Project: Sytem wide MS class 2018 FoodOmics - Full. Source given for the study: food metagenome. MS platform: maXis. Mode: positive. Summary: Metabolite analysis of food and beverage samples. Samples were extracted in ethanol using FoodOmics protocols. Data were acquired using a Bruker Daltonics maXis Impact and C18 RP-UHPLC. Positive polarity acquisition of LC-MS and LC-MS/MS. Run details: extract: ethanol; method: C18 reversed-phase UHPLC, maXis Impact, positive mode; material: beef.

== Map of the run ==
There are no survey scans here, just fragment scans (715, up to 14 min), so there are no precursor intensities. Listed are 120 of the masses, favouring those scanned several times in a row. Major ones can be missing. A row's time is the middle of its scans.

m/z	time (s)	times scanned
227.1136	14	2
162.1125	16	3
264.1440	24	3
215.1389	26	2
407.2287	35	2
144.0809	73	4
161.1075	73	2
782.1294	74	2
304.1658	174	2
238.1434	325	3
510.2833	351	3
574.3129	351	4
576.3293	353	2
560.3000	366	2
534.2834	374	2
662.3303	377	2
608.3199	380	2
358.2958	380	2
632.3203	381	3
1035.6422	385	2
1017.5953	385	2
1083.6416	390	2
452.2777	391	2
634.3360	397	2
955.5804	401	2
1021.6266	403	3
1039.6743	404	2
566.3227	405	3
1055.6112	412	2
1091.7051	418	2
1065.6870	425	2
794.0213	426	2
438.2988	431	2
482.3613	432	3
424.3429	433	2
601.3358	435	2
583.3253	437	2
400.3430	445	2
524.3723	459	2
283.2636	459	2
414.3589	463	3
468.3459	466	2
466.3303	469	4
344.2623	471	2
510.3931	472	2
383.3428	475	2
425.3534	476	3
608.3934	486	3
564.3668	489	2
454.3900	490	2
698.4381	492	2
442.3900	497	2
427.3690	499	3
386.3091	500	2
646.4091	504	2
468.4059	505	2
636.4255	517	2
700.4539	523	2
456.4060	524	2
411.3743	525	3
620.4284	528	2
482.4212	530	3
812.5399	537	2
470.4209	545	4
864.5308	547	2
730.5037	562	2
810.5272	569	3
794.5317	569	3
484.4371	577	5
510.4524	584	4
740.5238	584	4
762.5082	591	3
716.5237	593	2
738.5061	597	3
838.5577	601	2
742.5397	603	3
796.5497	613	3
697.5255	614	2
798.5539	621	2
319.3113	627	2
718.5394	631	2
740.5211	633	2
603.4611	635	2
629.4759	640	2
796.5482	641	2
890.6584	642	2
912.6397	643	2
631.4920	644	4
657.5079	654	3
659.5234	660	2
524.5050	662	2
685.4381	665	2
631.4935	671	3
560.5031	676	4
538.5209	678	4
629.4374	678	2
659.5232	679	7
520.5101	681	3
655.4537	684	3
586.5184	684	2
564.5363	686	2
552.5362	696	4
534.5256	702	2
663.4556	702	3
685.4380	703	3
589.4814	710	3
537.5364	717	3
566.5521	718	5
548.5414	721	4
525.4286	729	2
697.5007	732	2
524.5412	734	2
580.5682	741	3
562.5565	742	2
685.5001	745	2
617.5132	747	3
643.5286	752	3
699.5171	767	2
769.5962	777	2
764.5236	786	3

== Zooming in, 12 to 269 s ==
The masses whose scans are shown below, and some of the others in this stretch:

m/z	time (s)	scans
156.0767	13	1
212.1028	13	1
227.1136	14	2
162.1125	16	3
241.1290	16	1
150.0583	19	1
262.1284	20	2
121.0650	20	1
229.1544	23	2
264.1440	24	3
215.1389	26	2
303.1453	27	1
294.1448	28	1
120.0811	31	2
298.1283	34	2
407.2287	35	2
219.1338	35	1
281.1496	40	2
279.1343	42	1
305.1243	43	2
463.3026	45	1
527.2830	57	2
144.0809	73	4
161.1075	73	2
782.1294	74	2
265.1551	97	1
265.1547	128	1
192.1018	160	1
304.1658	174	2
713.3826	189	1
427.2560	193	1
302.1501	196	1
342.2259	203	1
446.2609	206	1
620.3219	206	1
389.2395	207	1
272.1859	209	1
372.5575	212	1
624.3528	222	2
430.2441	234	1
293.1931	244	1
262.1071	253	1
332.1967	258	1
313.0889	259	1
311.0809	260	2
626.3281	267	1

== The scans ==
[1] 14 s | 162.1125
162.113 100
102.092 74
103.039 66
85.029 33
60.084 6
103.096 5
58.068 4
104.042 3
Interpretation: Composition C7H16NO3+; not identified further.
Annotated peaks:
85.029: C4H5O2+
102.092: C5H12NO+ (C2H4O2 lost)
103.039: C4H7O3+ (C3H9N lost)
162.113: C7H16NO3+ precursor

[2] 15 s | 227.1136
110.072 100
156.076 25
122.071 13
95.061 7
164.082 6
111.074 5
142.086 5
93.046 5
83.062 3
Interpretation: C9H14N4O3, seen as [M+H]+. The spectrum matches Carnosine, NCCC(O)=NC(Cc1cnc[nH]1)C(=O)O (MSI level 2). (Peptidomimetics).
Annotated peaks:
83.062: C4H7N2+ (*Cc1cnc[nH]1)
95.061: C5H7N2+
110.072: C5H8N3+ histidine immonium
122.071: C6H8N3+
156.076: C6H10N3O2+ (C3H5NO lost)
164.082: C8H10N3O+ (CH5NO2 lost)

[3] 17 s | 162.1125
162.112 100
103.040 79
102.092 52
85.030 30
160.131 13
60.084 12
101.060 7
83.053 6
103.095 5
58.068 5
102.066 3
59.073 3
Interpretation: Composition C7H16NO3+; not identified further. Class: Organonitrogen compounds. This scan alone may not settle the call.
Annotated peaks:
101.060: C5H9O2+ (C2H7NO lost)
102.092: C5H12NO+ (C2H4O2 lost)
103.040: C4H7O3+ (C3H9N lost)
162.112: C7H16NO3+ precursor

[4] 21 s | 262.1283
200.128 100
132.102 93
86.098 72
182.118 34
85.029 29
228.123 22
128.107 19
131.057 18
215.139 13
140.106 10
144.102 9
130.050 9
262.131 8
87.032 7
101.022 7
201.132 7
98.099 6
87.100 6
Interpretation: A weak lead: CAR 4:1;O2, C11H19NO6, [M+H]+. This scan alone may not settle the call.
Annotated peaks:
85.029: C4H5O2+
128.107: C7H14NO+
130.050: C5H8NO3+
132.102: C6H14NO2+
144.102: C7H14NO2+
182.118: C10H16NO2+ (CH4O4 lost)
200.128: C10H18NO3+ (CH2O3 lost)
262.131: C11H20NO6+ precursor

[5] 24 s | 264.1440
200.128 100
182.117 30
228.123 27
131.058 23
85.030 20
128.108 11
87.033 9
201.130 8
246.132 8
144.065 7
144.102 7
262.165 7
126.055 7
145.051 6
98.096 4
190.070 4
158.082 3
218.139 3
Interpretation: Likely formula C11H21NO6 ([M+H]+, ion C11H22NO6+). Class: Carboxylic acids and derivatives.
Possible structures for C11H21NO6 [M+H]+ (probability):
CC(C)CC(NCC(=O)C(O)C(O)CO)C(=O)O, p=0.19
CC(C)CC(NCC1(O)OCC(O)C1O)C(=O)O (in silico), p=0.16
not listed, p=0.65
Annotated peaks:
126.055: C6H8NO2+
128.108: C7H14NO+
144.065: C6H10NO3+
144.102: C7H14NO2+
145.051: C6H9O4+
182.117: C10H16NO2+
200.128: C10H18NO3+ (CH2O2 + H2O lost)
228.123: C11H18NO4+ (2 H2O lost)

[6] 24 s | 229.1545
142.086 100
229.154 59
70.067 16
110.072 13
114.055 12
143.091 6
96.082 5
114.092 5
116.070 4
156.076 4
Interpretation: [M]+ of C11H21N2O3, probably Tmap, CC(C(=O)N1CCCC1C(=O)[O-])[N+](C)(C)C. This scan alone may not settle the call.
Possible structures for C11H20N2O3 [M]+ (probability):
Tmap, CC(C(=O)N1CCCC1C(=O)[O-])[N+](C)(C)C, p=0.71
not listed, p=0.29
Annotated peaks:
96.082: C6H10N+
114.055: C5H8NO2+
114.092: C6H12NO+
142.086: C7H12NO2+ (C4H9NO lost)
229.154: C11H21N2O3+ precursor

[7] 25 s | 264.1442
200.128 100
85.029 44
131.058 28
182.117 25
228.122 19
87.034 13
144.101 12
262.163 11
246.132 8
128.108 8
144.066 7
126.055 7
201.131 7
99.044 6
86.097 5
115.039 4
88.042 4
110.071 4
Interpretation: Level 3: CAR 4:0;O2 | C11H21NO6 | [M+H]+.
Annotated peaks:
85.029: C4H5O2+
86.097: C5H12N+
99.044: C5H7O2+
115.039: C5H7O3+
126.055: C6H8NO2+
128.108: C7H14NO+
144.066: C6H10NO3+
182.117: C10H16NO2+
200.128: C10H18NO3+ (CH2O2 + H2O lost)

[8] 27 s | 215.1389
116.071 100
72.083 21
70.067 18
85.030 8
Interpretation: Likely formula C10H18N2O3 ([M+H]+, ion C10H19N2O3+). Class: Carboxylic acids and derivatives. This scan alone may not settle the call.
Annotated peaks:
116.071: C5H10NO2+ (C5H9NO lost)

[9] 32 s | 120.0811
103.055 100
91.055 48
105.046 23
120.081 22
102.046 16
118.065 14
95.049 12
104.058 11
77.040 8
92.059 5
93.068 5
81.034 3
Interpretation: Composition C8H10N+; not identified further.
Annotated peaks:
91.055: C7H7+ (CH3N lost)
102.046: C8H6+•
103.055: C8H7+ (NH3 lost)
120.081: C8H10N+ precursor

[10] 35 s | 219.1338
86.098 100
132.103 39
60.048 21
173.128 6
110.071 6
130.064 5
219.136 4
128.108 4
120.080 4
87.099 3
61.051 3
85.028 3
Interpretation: Fragments with one fitting formula: 132.103 C6H14NO2+, 110.071 C5H8N3+.

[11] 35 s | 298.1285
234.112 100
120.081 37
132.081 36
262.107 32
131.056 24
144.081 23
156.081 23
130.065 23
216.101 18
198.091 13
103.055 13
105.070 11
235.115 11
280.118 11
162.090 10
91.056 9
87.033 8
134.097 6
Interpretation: Likely formula C14H19NO6 ([M+H]+, ion C14H20NO6+). Class: Carboxylic acids and derivatives.
Possible structures for C14H19NO6 [M+H]+ (probability):
O=C(O)C(Cc1ccccc1)NCC1(O)OCC(O)C1O, p=0.28
O=CC(NC(Cc1ccccc1)C(=O)O)C(O)C(O)CO (in silico), p=0.05
O=C(O)C(Cc1ccccc1)N=CC(O)C(O)C(O)CO (in silico), p=0.03
not listed, p=0.64
Annotated peaks:
103.055: C8H7+
105.070: C8H9+
120.081: C8H10N+
130.065: C9H8N+
132.081: C9H10N+
134.097: C9H12N+
144.081: C10H10N+
156.081: C11H10N+
198.091: C13H12NO+
234.112: C13H16NO3+ (CH2O2 + H2O lost)
262.107: C14H16NO4+ (2 H2O lost)
280.118: C14H18NO5+ (H2O lost)

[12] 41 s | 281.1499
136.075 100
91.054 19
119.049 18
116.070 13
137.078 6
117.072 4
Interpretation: Tentative: Tyrosyl-Valine (C14H20N2O4, [M+H]+), CC(C)C(NC(=O)C(N)Cc1ccc(O)cc1)C(=O)O, or a close isomer. Compound class: Carboxylic acids and derivatives.
Annotated peaks:
91.054: C7H7+
116.070: C5H10NO2+
119.049: C8H7O+
136.075: C8H10NO+

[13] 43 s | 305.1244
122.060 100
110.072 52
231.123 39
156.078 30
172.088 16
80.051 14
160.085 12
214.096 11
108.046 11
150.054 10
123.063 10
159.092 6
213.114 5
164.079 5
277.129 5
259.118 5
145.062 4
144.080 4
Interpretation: Likely formula C14H16N4O4 ([M+H]+, ion C14H17N4O4+). Class: Carboxylic acids and derivatives.
Possible structures for C14H16N4O4 [M+H]+ (probability):
O=Cc1cccn1CCC(=O)NC(Cc1cnc[nH]1)C(=O)O (in silico), p=0.14
CC(=O)c1cccn1CC(=O)NC(Cc1cnc[nH]1)C(=O)O (in silico), p=0.03
not listed, p=0.83
Annotated peaks:
110.072: C5H8N3+
122.060: C7H8NO+
144.080: C10H10N+
145.062: C5H9N2O3+
150.054: C8H8NO2+
159.092: C10H11N2+
172.088: C10H10N3+
277.129: C13H17N4O3+ (CO lost)

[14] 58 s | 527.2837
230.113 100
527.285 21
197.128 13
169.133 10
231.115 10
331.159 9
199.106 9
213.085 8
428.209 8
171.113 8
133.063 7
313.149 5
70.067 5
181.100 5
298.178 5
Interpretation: Likely formula C23H38N6O8 ([M+H]+, ion C23H39N6O8+). Class: Peptidomimetics.
Possible structures for C23H38N6O8 [M+H]+ (probability):
CC(C)C(N)C(=O)N1CCCC1C(=O)NC(C(=O)N1CCCC1C(=O)NC(CC(N)=O)C(=O)O)C(C)O (in silico), p=0.20
not listed, p=0.80
Annotated peaks:
171.113: C8H15N2O2+
230.113: C7H14N6O3+•
298.178: C14H24N3O4+
331.159: C8H23N6O8+
527.285: C23H39N6O8+ precursor

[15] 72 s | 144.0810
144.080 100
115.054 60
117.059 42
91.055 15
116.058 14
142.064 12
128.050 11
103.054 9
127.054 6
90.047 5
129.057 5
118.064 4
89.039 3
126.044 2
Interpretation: Composition C10H10N+; not identified further. Class: Indoles and derivatives.
Annotated peaks:
89.039: C7H5+ (C3H5N lost)
91.055: C7H7+ (C3H3N lost)
103.054: C8H7+ (C2H3N lost)
115.054: C9H7+ (CH3N lost)
127.054: C10H7+ (NH3 lost)
128.050: C9H6N+ (CH4 lost)
144.080: C10H10N+ precursor

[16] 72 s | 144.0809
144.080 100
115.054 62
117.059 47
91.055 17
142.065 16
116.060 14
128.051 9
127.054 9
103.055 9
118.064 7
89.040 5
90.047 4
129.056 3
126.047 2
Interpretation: Composition C10H10N+; not identified further. Class: Indoles and derivatives.
Annotated peaks:
91.055: C7H7+ (C3H3N lost)
103.055: C8H7+ (C2H3N lost)
115.054: C9H7+ (CH3N lost)
127.054: C10H7+ (NH3 lost)
144.080: C10H10N+ precursor

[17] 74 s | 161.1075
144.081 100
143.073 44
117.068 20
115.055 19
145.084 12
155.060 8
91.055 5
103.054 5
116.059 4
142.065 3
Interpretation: [M+H]+ of C10H12N2, probably Tryptamine, NCCc1c[nH]c2ccccc12. Class: Indoles and derivatives.
Possible structures for C10H12N2 [M+H]+ (probability):
Tryptamine, NCCc1c[nH]c2ccccc12, p=0.83
not listed, p=0.17
Annotated peaks:
91.055: C7H7+ (C3H6N2 lost)
103.054: C8H7+ (C2H6N2 lost)
115.055: C9H7+ (CH6N2 lost)
143.073: C10H9N+•
144.081: C10H10N+ (NH3 lost)

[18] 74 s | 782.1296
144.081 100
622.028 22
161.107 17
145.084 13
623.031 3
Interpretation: Fragments with one fitting formula: 161.107 C10H13N2+, 144.081 C10H10N+.

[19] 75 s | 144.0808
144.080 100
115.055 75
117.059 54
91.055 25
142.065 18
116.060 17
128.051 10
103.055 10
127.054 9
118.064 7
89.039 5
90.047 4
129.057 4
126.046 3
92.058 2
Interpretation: Appears at about the same time as scan 17, and together they fit one molecule, C10H12N2, as [M+H]+ there and [M+H-NH3]+ here. The ion is then C10H10N+.
Annotated peaks:
89.039: C7H5+ (C3H5N lost)
91.055: C7H7+ (C3H3N lost)
103.055: C8H7+ (C2H3N lost)
115.055: C9H7+ (CH3N lost)
127.054: C10H7+ (NH3 lost)
144.080: C10H10N+ precursor

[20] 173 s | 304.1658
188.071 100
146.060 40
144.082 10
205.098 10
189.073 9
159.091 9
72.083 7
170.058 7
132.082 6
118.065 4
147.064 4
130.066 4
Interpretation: Tentatively Val-trp, CC(C)C(N)C(=O)NC(Cc1c[nH]c2ccccc12)C(=O)O or a related isomer (C16H21N3O3, [M+H]+). Class: Carboxylic acids and derivatives.
Annotated peaks:
118.065: C8H8N+
132.082: C9H10N+
144.082: C10H10N+
146.060: C9H8NO+
159.091: C10H11N2+
188.071: C11H10NO2+
205.098: C11H13N2O2+ (C5H9NO lost)

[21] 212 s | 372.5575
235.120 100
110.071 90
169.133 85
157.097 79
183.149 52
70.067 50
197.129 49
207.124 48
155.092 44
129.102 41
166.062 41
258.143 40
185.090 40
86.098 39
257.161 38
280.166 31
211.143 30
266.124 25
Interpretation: Fragments with one fitting formula: 129.102 C6H13N2O+, 110.071 C5H8N3+. Commonly read as 110.071 (histidine immonium), though other structures fit.

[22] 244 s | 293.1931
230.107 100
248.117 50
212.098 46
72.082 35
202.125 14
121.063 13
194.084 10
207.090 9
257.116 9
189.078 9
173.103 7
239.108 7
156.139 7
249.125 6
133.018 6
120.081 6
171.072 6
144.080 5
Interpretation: Fragments with one fitting formula: 173.103 C6H13N4O2+.

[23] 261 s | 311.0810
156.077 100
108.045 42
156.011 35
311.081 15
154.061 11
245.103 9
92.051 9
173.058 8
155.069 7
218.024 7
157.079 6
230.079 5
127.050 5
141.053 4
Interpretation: [M+H]+ of C12H14N4O4S, probably Sulfadimethoxine, COc1cc(NS(=O)(=O)c2ccc(N)cc2)nc(OC)n1. Class: Benzene and substituted derivatives.
Possible structures for C12H14N4O4S [M+H]+ (probability):
Sulfadimethoxine, COc1cc(NS(=O)(=O)c2ccc(N)cc2)nc(OC)n1, p=0.79
sulphamoprine, COc1cc(OC)nc(NS(=O)(=O)c2ccc(N)cc2)n1, p=0.09
Sulfadoxine, COc1ncnc(NS(=O)(=O)c2ccc(N)cc2)c1OC, p=0.05
not listed, p=0.07
Annotated peaks:
92.051: C6H6N+ (*c1ccc(N)cc1)
108.045: C6H6NO+
127.050: C5H7N2O2+
154.061: C6H8N3O2+ (*Nc1cc(OC)nc(OC)n1)
156.011: C6H6NO2S+ (*S(=O)(=O)c1ccc(N)cc1)
156.077: C6H10N3O2+ (*Nc1cc(OC)nc(OC)n1)
218.024: C6H8N3O4S+ (*S(=O)(=O)Nc1cc(OC)nc(OC)n1)
245.103: C12H13N4O2+ (H2O2S lost)
311.081: C12H15N4O4S+ precursor

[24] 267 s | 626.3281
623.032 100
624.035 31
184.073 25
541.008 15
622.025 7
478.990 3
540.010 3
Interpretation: Ion formula probably C31H44N7O7+. Much of the strong signal is not assigned to this ion.

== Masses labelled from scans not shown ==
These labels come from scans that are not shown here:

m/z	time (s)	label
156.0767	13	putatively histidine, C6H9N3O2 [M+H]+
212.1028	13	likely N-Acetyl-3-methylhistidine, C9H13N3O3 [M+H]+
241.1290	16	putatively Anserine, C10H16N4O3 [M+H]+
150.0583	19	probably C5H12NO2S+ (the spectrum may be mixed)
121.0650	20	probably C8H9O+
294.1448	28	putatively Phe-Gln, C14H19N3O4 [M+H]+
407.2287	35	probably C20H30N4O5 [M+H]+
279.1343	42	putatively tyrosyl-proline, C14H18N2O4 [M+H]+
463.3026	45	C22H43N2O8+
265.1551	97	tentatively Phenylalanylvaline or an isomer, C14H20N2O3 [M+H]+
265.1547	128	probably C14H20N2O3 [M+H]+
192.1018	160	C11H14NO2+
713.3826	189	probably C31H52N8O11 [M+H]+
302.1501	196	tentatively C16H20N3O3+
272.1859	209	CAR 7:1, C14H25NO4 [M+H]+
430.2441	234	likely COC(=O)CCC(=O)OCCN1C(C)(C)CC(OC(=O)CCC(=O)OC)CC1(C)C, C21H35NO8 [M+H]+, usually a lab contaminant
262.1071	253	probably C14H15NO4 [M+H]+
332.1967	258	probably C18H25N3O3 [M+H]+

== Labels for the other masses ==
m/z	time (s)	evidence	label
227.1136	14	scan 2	putatively Carnosine, C9H14N4O3 [M+H]+
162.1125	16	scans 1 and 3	C7H16NO3+
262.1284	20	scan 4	tentatively CAR 4:1;O2, C11H19NO6 [M+H]+
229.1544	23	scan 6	likely Tmap, C11H21N2O3 [M]+
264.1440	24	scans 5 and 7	CAR 4:0;O2, C11H21NO6 [M+H]+
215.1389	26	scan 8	probably C10H18N2O3 [M+H]+
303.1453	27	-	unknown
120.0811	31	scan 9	C8H10N+
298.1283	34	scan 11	probably C14H19NO6 [M+H]+
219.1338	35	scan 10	unknown
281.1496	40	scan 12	tentatively Tyrosyl-Valine or an isomer, C14H20N2O4 [M+H]+
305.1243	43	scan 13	probably C14H16N4O4 [M+H]+
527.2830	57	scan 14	probably C23H38N6O8 [M+H]+
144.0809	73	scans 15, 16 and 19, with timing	probably [M+H-NH3]+ of the molecule that gives 161.1075 (likely Tryptamine)
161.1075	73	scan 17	likely Tryptamine, C10H12N2 [M+H]+
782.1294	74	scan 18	unknown
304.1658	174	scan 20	tentatively Val-trp or an isomer, C16H21N3O3 [M+H]+
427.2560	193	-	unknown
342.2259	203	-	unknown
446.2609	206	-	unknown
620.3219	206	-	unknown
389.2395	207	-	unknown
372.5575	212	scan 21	unknown
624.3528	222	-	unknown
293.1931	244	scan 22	unknown
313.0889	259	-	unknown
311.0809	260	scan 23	likely Sulfadimethoxine, C12H14N4O4S [M+H]+, often an added standard
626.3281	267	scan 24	tentatively C31H44N7O7+ (the spectrum may be mixed)

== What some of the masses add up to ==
- At 73 s, 2 masses probably come from one molecule, likely Tryptamine (C10H12N2): 161.1075 [M+H]+ and 144.0809 [M+H-NH3]+.